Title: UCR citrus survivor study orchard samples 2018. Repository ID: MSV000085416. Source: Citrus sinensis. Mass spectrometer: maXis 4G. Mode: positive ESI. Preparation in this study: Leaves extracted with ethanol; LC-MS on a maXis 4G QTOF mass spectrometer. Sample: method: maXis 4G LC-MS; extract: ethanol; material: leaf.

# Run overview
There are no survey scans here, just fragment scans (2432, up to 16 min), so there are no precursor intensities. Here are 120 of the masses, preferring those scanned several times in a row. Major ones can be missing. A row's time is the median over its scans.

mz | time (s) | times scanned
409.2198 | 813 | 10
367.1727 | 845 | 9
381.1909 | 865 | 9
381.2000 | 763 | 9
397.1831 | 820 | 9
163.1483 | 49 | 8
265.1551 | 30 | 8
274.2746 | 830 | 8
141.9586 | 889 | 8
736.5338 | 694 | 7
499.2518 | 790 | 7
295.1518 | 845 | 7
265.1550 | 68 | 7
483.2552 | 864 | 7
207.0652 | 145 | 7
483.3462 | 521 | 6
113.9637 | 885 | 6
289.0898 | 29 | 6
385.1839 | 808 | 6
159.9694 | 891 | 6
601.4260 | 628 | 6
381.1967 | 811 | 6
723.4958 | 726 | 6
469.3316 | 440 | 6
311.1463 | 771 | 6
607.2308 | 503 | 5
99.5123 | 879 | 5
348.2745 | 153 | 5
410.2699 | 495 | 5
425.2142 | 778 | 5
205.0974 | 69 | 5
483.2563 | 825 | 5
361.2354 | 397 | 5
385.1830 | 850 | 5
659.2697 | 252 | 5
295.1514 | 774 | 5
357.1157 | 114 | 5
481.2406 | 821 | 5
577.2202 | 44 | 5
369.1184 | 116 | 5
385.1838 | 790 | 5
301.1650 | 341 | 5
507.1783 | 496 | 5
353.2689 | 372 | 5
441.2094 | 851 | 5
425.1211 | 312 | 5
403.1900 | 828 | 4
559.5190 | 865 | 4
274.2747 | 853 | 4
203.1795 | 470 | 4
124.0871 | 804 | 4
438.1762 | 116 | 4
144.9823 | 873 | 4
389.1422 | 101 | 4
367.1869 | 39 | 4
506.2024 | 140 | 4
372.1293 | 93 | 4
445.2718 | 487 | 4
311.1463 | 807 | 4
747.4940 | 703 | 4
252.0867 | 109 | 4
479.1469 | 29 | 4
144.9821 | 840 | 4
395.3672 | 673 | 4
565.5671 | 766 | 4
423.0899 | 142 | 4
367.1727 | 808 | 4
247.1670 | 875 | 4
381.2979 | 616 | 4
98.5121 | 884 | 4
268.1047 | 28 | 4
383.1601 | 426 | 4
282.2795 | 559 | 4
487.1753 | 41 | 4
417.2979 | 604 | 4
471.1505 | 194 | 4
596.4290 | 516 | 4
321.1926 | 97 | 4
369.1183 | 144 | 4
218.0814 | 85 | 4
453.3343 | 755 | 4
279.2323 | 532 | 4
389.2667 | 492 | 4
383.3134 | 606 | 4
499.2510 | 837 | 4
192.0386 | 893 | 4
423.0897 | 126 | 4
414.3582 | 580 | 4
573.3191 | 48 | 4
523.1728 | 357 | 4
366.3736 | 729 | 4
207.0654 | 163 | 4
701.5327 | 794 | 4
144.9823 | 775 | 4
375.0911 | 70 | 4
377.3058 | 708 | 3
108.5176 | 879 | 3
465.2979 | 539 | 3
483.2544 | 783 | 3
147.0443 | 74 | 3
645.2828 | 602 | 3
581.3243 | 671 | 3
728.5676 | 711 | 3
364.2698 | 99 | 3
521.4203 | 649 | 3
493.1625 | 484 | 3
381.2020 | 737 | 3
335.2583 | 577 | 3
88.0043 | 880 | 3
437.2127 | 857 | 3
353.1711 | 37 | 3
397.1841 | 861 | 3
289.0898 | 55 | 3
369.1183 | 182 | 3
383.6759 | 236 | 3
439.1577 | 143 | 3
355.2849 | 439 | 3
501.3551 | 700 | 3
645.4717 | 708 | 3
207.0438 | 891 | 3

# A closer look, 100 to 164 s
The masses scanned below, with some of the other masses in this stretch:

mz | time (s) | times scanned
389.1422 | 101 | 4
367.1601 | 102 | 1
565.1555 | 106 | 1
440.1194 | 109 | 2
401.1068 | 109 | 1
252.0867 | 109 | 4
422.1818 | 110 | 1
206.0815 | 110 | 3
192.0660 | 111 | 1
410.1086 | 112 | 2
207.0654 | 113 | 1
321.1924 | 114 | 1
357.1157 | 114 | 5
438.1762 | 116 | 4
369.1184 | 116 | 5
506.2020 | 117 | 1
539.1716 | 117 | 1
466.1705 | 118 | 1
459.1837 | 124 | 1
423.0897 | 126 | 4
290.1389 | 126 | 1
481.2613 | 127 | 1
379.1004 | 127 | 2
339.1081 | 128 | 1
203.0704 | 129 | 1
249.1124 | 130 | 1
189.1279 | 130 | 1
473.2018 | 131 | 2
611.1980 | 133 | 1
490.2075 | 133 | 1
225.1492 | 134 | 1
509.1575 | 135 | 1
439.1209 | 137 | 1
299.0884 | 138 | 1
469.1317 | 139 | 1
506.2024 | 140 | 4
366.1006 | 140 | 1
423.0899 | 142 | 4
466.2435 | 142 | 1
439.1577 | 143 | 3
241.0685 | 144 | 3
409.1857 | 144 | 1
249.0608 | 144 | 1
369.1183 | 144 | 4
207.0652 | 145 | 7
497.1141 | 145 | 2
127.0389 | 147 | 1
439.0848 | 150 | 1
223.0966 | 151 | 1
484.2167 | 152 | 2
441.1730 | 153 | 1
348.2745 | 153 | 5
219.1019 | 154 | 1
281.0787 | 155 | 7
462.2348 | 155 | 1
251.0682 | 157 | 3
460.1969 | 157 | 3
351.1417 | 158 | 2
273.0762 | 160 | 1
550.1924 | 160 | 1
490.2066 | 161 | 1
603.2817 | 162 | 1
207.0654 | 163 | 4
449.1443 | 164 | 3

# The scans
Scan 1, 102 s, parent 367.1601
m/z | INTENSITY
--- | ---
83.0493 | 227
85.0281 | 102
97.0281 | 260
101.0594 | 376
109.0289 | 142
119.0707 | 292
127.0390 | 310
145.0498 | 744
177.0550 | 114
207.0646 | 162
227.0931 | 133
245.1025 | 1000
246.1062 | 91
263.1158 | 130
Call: Likely formula C15H26O10 ([M+H]+, ion C15H27O10+). Class: Saccharolipids.
Assigned peaks:
- 83.0493 C5H7O+
- 85.0281 C4H5O2+
- 97.0281 C5H5O2+
- 101.0594 C5H9O2+
- 109.0289 C6H5O2+
- 119.0707 C5H11O3+
- 127.0390 C6H7O3+
- 145.0498 C6H9O4+
- 177.0550 C10H9O3+
- 245.1025 C11H17O6+

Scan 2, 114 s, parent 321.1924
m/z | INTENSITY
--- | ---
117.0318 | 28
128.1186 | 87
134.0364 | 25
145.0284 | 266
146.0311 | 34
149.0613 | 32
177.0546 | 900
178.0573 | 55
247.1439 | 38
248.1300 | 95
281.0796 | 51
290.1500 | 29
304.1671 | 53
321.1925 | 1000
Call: Likely formula C16H24N4O3 ([M+H]+, ion C16H25N4O3+). Class: Cinnamic acids and derivatives.
Assigned peaks:
- 128.1186 C6H14N3+
- 145.0284 C9H5O2+
- 177.0546 C10H9O3+
- 247.1439 C14H19N2O2+ (loss of C2H6N2O)
- 321.1925 C16H25N4O3+ (precursor)
Chance of each structure for C16H24N4O3 [M+H]+:
- CN=C(N)NCCCCNC(=O)C=Cc1ccc(O)c(OC)c1 (in silico) (20%)
- other (80%)

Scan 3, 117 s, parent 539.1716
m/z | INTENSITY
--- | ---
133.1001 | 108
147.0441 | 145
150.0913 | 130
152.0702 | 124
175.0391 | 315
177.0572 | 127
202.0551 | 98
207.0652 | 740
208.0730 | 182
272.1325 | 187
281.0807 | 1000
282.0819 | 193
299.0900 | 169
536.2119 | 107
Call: Small ions: 152.0702 C8H10NO2+, 150.0913 C9H12NO+. Formula: undetermined. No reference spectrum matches.

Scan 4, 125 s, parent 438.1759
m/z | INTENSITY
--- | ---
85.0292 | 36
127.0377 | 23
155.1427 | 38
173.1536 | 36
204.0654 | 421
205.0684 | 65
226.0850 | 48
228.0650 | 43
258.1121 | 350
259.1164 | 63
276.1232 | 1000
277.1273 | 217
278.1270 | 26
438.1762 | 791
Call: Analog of sec-o-Glucosylhamaudol (Cc1cc(=O)c2c(O)c3c(cc2o1)OC(C)(C)C(OC1OC(CO)C(O)C(O)C1O)C3); mass difference -0.9840, +HN -O. 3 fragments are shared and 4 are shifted. Likely C21H27NO9, observed as [M+H]+. The scaffold is a hypothesis.
Assigned peaks:
- 85.0292 C4H5O2+
- 204.0654 C11H10NO3+
- 258.1121 C15H16NO3+
- 276.1232 C15H18NO4+
- 438.1762 C21H28NO9+ (precursor)

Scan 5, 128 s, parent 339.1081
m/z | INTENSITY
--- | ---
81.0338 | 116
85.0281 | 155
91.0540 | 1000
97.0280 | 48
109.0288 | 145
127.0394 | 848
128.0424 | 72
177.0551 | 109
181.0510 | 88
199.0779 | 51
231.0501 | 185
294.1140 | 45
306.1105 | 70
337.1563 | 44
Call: Ion formula C16H19O8+; adduct and structure open.
Assigned peaks:
- 81.0338 C5H5O+
- 85.0281 C4H5O2+
- 91.0540 C7H7+
- 97.0280 C5H5O2+
- 109.0288 C6H5O2+
- 127.0394 C6H7O3+
- 177.0551 C10H9O3+
- 231.0501 C9H11O7+

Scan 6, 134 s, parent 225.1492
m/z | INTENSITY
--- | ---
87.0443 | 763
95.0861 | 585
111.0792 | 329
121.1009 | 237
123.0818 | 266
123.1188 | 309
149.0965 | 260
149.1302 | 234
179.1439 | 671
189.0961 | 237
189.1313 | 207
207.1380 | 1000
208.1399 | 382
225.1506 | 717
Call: Mass differences fit H2O to 207.1380, CH2O2 to 179.1439. Small ions: 149.0965 C10H13O+, 121.1009 C9H13+, 87.0443 C4H7O2+. Formula: undetermined. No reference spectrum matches.

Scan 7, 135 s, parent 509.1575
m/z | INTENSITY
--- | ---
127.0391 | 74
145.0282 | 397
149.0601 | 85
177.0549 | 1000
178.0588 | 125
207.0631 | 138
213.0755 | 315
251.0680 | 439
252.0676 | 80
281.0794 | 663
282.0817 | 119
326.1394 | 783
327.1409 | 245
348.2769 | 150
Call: Small ions: 127.0391 C6H7O3+. Formula: undetermined. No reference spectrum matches.

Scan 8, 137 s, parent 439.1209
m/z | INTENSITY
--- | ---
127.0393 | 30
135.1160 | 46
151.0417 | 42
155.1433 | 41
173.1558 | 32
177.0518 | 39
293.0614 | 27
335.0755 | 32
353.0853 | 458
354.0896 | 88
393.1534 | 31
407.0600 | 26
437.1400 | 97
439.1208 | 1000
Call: Small ions: 155.1433 C10H19O+, 127.0393 C6H7O3+. Formula: undetermined. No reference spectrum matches.

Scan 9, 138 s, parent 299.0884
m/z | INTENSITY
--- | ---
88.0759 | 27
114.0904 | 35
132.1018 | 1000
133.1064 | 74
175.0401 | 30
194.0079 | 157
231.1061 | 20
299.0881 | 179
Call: Ion formula probably C15H16NaO5+. A better scan would help confirm this. Much of the strong signal is not assigned to this ion.

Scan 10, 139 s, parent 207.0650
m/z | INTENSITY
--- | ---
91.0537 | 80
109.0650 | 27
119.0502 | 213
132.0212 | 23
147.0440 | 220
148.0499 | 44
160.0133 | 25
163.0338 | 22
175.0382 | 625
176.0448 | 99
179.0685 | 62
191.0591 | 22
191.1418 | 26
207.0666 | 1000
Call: Mass differences fit CH4O to 175.0382, C2H4O2 to 147.0440. Small ions: 91.0537 C7H7+. Formula: undetermined. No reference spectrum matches.

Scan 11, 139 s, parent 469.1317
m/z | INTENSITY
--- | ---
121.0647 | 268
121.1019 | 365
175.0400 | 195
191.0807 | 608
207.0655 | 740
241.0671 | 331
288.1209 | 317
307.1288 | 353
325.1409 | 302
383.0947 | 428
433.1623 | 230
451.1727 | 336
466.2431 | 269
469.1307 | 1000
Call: Ion formula C19H26NaO12+; adduct and structure open. A better scan would help confirm this.

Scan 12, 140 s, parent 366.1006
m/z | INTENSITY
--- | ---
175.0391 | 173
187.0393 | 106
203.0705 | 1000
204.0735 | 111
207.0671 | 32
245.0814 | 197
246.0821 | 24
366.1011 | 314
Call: Ion formula C17H20NO6S+; adduct and structure open. Class: Coumarins and derivatives.
Assigned peaks:
- 175.0391 C10H7O3+
- 187.0393 C11H7O3+
- 203.0705 C12H11O3+
- 245.0814 C14H13O4+
- 366.1011 C17H20NO6S+ (precursor)

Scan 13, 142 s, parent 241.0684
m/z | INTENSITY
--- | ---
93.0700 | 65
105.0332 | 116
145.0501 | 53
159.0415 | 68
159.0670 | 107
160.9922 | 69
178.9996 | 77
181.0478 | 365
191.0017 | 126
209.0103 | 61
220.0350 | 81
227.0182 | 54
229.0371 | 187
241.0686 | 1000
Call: [M+Na]+ of C9H14O6; best candidate, uncertain: triacetin, CC(=O)OCC(COC(C)=O)OC(C)=O.

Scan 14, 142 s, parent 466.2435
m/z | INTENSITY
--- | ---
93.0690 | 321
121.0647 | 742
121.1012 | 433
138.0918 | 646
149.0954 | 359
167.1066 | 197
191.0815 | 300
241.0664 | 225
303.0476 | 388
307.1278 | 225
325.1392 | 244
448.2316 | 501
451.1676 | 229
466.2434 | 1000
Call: Likely formula C24H35NO8 ([M+H]+, ion C24H36NO8+).
Assigned peaks:
- 93.0690 C7H9+
- 121.0647 C8H9O+
- 121.1012 C9H13+
- 138.0918 C8H12NO+
- 149.0954 C10H13O+
- 167.1066 C10H15O2+
- 448.2316 C24H34NO7+ (loss of H2O)
- 466.2434 C24H36NO8+ (precursor)

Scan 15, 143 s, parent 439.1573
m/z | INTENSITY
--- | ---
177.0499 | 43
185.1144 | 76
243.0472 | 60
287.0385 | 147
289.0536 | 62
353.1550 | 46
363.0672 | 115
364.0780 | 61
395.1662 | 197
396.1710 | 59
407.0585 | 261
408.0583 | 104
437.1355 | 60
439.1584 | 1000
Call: Ion formula probably C19H28NaO10+.

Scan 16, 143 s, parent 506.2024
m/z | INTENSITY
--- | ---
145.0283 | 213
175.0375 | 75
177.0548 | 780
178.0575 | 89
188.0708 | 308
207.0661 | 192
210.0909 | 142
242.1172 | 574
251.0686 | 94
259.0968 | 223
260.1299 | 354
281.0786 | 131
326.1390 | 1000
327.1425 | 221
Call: Ion formula probably C25H32NO10+.
Assigned peaks:
- 145.0283 C9H5O2+
- 177.0548 C10H9O3+
- 188.0708 C11H10NO2+
- 207.0661 C11H11O4+
- 210.0909 C14H12NO+
- 242.1172 C15H16NO2+
- 259.0968 C15H15O4+
- 326.1390 C19H20NO4+

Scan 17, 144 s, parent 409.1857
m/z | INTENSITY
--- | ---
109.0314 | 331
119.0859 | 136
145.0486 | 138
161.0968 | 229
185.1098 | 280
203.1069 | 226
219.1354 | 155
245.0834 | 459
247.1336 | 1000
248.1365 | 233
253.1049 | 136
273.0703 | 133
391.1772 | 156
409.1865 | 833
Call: Ion formula probably C21H29O8+. A better scan would help confirm this.

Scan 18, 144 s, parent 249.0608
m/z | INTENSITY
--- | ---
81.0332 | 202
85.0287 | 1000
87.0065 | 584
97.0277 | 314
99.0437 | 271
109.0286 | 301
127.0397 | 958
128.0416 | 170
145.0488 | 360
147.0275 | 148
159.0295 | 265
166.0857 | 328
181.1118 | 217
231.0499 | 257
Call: Ion formula C9H13O8+; adduct and structure open.
Assigned peaks:
- 81.0332 C5H5O+
- 85.0287 C4H5O2+
- 97.0277 C5H5O2+
- 99.0437 C5H7O2+
- 109.0286 C6H5O2+
- 127.0397 C6H7O3+
- 145.0488 C6H9O4+
- 159.0295 C6H7O5+ (loss of C3H6O3)
- 231.0499 C9H11O7+ (loss of H2O)

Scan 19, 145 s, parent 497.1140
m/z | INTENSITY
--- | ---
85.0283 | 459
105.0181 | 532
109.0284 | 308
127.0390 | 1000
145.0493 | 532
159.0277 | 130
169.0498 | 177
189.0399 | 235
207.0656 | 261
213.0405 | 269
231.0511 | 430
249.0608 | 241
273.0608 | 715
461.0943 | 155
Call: Ion formula probably C18H25O16+.
Assigned peaks:
- 85.0283 C4H5O2+
- 105.0181 C3H5O4+
- 109.0284 C6H5O2+
- 127.0390 C6H7O3+
- 145.0493 C6H9O4+
- 169.0498 C8H9O4+
- 189.0399 C7H9O6+
- 207.0656 C11H11O4+
- 249.0608 C9H13O8+
- 273.0608 C11H13O8+

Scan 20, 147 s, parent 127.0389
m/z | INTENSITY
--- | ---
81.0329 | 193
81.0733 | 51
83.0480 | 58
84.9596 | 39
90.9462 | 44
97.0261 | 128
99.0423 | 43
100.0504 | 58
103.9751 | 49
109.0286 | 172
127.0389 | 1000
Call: Ion formula C6H7O3+; adduct and structure open. A better scan would help confirm this.

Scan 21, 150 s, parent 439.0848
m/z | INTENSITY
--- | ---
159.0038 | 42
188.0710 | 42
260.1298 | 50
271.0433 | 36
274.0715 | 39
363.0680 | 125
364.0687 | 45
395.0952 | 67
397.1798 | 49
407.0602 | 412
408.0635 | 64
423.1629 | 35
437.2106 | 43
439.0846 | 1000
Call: Likely formula C17H20O12 ([M+Na]+, ion C17H20NaO12+).

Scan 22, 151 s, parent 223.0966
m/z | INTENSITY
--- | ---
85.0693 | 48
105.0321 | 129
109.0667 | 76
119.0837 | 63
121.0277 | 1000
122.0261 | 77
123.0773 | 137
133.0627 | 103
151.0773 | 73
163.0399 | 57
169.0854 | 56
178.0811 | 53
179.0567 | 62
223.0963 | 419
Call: Likely formula C12H14O4 ([M+H]+, ion C12H15O4+).
Assigned peaks:
- 121.0277 C7H5O2+
- 163.0399 C9H7O3+ (loss of C3H8O)
- 169.0854 C9H13O3+ (loss of C3H2O)
- 223.0963 C12H15O4+ (precursor)

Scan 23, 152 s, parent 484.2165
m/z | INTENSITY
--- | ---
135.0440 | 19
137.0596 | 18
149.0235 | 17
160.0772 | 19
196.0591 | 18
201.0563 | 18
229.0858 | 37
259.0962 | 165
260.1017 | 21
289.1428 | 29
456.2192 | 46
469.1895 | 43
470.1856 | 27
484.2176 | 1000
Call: Likely formula C22H31N5O6 ([M+Na]+, ion C22H31N5NaO6+). Class: Carboxylic acids and derivatives. This ion alone may not settle the call.
Assigned peaks:
- 135.0440 C8H7O2+
- 137.0596 C8H9O2+
- 149.0235 C8H5O3+
- 196.0591 C8H7N5Na+
- 229.0858 C14H13O3+
- 484.2176 C22H31N5NaO6+ (precursor)

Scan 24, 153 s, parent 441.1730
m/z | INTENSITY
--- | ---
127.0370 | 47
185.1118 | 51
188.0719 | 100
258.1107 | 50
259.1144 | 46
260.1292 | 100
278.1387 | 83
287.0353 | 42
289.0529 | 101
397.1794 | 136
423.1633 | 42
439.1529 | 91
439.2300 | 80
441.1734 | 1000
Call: Ion formula probably C19H30NaO10+. A better scan would help confirm this.

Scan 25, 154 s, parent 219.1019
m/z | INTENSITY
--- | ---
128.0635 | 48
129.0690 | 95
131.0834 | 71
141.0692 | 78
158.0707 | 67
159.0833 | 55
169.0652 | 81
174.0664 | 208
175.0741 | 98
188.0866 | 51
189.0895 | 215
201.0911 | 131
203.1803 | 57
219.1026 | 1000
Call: Ion formula C13H15O3+; adduct and structure open.

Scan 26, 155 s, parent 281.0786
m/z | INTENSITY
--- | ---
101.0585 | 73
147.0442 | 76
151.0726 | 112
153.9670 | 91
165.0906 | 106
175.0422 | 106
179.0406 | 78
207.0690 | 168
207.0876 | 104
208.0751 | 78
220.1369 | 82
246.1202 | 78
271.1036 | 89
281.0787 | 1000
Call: Ion formula probably C15H14NaO4+. A better scan would help confirm this.

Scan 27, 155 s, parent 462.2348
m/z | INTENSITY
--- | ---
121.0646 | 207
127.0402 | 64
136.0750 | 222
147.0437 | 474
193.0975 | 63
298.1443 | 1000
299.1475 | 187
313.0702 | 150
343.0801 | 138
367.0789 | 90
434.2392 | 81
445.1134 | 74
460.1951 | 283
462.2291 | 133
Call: Comes out with scan 23, and the two masses fit one molecule, C22H31N5O6, as [M+Na]+ there and [M+H]+ here. That would make the ion C22H32N5O6+.
Assigned peaks:
- 121.0646 C8H9O+
- 136.0750 C8H10NO+
- 147.0437 C9H7O2+
- 193.0975 C10H13N2O2+
- 298.1443 C18H20NO3+
- 434.2392 C21H32N5O5+ (loss of CO)
- 462.2291 C22H32N5O6+ (precursor)

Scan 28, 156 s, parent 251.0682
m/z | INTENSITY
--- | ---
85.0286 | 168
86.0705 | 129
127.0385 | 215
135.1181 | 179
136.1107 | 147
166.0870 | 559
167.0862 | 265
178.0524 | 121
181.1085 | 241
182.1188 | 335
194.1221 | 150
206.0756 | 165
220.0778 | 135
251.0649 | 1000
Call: Small ions: 127.0385 C6H7O3+, 85.0286 C4H5O2+. Formula: undetermined. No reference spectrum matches.

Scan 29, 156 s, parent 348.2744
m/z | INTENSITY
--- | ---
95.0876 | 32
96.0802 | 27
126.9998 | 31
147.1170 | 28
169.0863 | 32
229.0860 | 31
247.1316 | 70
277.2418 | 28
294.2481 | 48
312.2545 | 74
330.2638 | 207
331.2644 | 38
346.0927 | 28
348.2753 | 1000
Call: Ion formula C18H38NO5+; adduct and structure open.

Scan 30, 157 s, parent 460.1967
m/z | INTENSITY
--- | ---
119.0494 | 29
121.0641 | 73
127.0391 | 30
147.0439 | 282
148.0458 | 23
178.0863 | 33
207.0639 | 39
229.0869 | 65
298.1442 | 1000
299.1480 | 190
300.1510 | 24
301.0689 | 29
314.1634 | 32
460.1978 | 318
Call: Likely formula C24H29NO8 ([M+H]+, ion C24H30NO8+).
Assigned peaks:
- 121.0641 C8H9O+
- 147.0439 C9H7O2+
- 298.1442 C18H20NO3+
- 460.1978 C24H30NO8+ (precursor)
Chance of each structure for C24H29NO8 [M+H]+:
- CN(CCc1ccc(OC2OC(CO)C(O)C(O)C2O)cc1)C(=O)C=Cc1ccc(O)cc1 (in silico) (10%)
- other (90%)

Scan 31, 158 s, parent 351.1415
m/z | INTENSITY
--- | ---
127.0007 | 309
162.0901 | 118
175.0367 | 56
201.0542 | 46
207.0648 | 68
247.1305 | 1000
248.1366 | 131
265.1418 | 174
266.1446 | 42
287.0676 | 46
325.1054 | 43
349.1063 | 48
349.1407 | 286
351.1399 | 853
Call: Ion formula probably C16H24NaO7+. A better scan would help confirm this.
Assigned peaks:
- 127.0007 C3H4NaO4+
- 175.0367 C8H8NaO3+
- 207.0648 C11H11O4+
- 247.1305 C13H20NaO3+
- 265.1418 C13H22NaO4+ (loss of C3H2O3)
- 351.1399 C16H24NaO7+ (precursor)

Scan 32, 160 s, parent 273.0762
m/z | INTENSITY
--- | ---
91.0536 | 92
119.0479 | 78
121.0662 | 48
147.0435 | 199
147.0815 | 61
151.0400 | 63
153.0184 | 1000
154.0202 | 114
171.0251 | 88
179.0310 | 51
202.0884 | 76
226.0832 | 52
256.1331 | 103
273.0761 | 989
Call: Tentatively naringenin, O=C1CC(c2ccc(O)cc2)Oc2cc(O)cc(O)c21 or a related isomer (C15H12O5, [M+H]+).
Assigned peaks:
- 91.0536 C7H7+
- 147.0435 C9H7O2+
- 153.0184 C7H5O4+
- 273.0761 C15H13O5+ (precursor)
Chance of each structure for C15H12O5 [M+H]+:
- naringenin, O=C1CC(c2ccc(O)cc2)Oc2cc(O)cc(O)c21 (11%)
- 5,7,3'-Trihydroxyflavanone, O=C1CC(c2cccc(O)c2)Oc2cc(O)cc(O)c21 (6%)
- Naringenin chalcone, O=C(C=Cc1ccc(O)cc1)c1c(O)cc(O)cc1O (4%)
- other (79%)

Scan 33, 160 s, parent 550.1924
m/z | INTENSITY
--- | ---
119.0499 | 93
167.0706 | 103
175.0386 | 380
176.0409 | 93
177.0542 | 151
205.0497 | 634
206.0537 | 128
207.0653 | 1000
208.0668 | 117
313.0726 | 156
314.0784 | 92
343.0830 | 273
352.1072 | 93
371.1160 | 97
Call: Ion formula C26H32NO12+; adduct and structure open.
Assigned peaks:
- 119.0499 C8H7O+
- 167.0706 C9H11O3+
- 175.0386 C10H7O3+
- 177.0542 C10H9O3+
- 205.0497 C11H9O4+
- 207.0653 C11H11O4+

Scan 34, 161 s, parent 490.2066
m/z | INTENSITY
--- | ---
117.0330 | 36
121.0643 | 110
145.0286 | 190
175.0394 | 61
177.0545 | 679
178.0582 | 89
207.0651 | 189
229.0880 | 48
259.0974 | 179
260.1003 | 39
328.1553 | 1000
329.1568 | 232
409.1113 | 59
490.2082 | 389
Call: Likely formula C25H31NO9 ([M+H]+, ion C25H32NO9+).
Assigned peaks:
- 121.0643 C8H9O+
- 145.0286 C9H5O2+
- 175.0394 C10H7O3+
- 177.0545 C10H9O3+
- 207.0651 C11H11O4+
- 328.1553 C19H22NO4+
- 490.2082 C25H32NO9+ (precursor)

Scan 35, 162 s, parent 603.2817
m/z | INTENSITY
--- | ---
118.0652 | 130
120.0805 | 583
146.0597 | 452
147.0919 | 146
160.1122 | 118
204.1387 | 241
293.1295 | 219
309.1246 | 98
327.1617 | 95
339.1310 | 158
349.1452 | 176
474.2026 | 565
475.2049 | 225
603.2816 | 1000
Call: Likely formula C33H38N4O7 ([M+H]+, ion C33H39N4O7+).
Assigned peaks:
- 118.0652 C8H8N+
- 120.0805 C8H10N+
- 146.0597 C9H8NO+
- 147.0919 C9H11N2+
- 160.1122 C11H14N+
- 204.1387 C13H18NO+
- 327.1617 C23H21NO+•
- 349.1452 C23H17N4+
- 474.2026 C27H28N3O5+
- 603.2816 C33H39N4O7+ (precursor)

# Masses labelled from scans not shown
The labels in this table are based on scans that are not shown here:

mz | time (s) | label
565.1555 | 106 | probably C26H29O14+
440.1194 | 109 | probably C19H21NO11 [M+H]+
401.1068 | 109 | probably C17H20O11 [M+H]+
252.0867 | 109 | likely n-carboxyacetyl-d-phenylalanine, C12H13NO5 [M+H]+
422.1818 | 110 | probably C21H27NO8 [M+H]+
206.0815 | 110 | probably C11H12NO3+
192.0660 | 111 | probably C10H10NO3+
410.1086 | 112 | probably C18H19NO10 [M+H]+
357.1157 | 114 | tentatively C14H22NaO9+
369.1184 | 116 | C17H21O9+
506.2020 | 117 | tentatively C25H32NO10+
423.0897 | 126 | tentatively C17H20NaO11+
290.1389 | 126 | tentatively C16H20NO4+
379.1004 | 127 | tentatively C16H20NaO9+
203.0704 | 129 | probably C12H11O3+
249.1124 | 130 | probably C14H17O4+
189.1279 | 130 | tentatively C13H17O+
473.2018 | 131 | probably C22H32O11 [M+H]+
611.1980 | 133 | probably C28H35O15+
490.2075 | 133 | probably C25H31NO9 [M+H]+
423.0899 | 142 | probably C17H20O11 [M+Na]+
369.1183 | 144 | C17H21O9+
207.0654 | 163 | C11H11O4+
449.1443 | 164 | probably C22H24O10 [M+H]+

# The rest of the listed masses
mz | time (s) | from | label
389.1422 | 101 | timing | probably [M+Na]+ of the molecule that gives 367.1601 (C15H26O10)
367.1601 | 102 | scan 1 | probably C15H26O10 [M+H]+
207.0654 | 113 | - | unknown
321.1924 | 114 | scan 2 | probably C16H24N4O3 [M+H]+
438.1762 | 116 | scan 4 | probably C21H27NO9 [M+H]+
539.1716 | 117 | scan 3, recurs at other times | unknown (perhaps background, or a peak's tail)
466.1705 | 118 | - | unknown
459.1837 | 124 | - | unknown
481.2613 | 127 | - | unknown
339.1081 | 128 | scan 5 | C16H19O8+
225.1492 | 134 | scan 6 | unknown
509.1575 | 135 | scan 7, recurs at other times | unknown (perhaps background, or a peak's tail)
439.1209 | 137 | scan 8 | unknown
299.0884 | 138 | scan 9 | tentatively C15H16NaO5+ (the spectrum may be mixed)
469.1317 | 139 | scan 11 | probably C19H26NaO12+
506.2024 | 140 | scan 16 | tentatively C25H32NO10+
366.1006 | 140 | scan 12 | C17H20NO6S+
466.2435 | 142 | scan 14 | probably C24H35NO8 [M+H]+
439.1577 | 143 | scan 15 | tentatively C19H28NaO10+
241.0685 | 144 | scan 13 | tentatively triacetin, C9H14O6 [M+Na]+
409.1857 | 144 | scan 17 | tentatively C21H29O8+
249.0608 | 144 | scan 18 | C9H13O8+
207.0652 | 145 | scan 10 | unknown
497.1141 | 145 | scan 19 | tentatively C18H25O16+
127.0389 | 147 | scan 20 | probably C6H7O3+
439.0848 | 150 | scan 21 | probably C17H20O12 [M+Na]+
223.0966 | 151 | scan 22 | probably C12H14O4 [M+H]+
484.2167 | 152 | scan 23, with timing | probably [M+Na]+ of the molecule that gives 462.2348 (C22H31N5O6)
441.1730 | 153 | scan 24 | tentatively C19H30NaO10+
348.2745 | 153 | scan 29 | probably C18H38NO5+
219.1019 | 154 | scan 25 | probably C13H15O3+
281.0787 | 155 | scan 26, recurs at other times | tentatively C15H14NaO4+ (perhaps background, or a peak's tail)
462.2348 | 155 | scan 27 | probably C22H31N5O6 [M+H]+
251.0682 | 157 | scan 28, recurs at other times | unknown (perhaps background, or a peak's tail)
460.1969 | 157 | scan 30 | probably C24H29NO8 [M+H]+
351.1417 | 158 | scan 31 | tentatively C16H24NaO7+
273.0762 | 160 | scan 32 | tentatively naringenin or an isomer, C15H12O5 [M+H]+
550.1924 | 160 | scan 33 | C26H32NO12+
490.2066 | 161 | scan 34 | probably C25H31NO9 [M+H]+
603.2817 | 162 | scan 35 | probably C33H38N4O7 [M+H]+

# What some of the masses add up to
- At 102 s, 2 masses probably come from one molecule, C15H26O10: 367.1601 [M+H]+ and 389.1422 [M+Na]+.
- At 155 s, 2 masses probably come from one molecule, C22H31N5O6: 462.2348 [M+H]+ and 484.2167 [M+Na]+.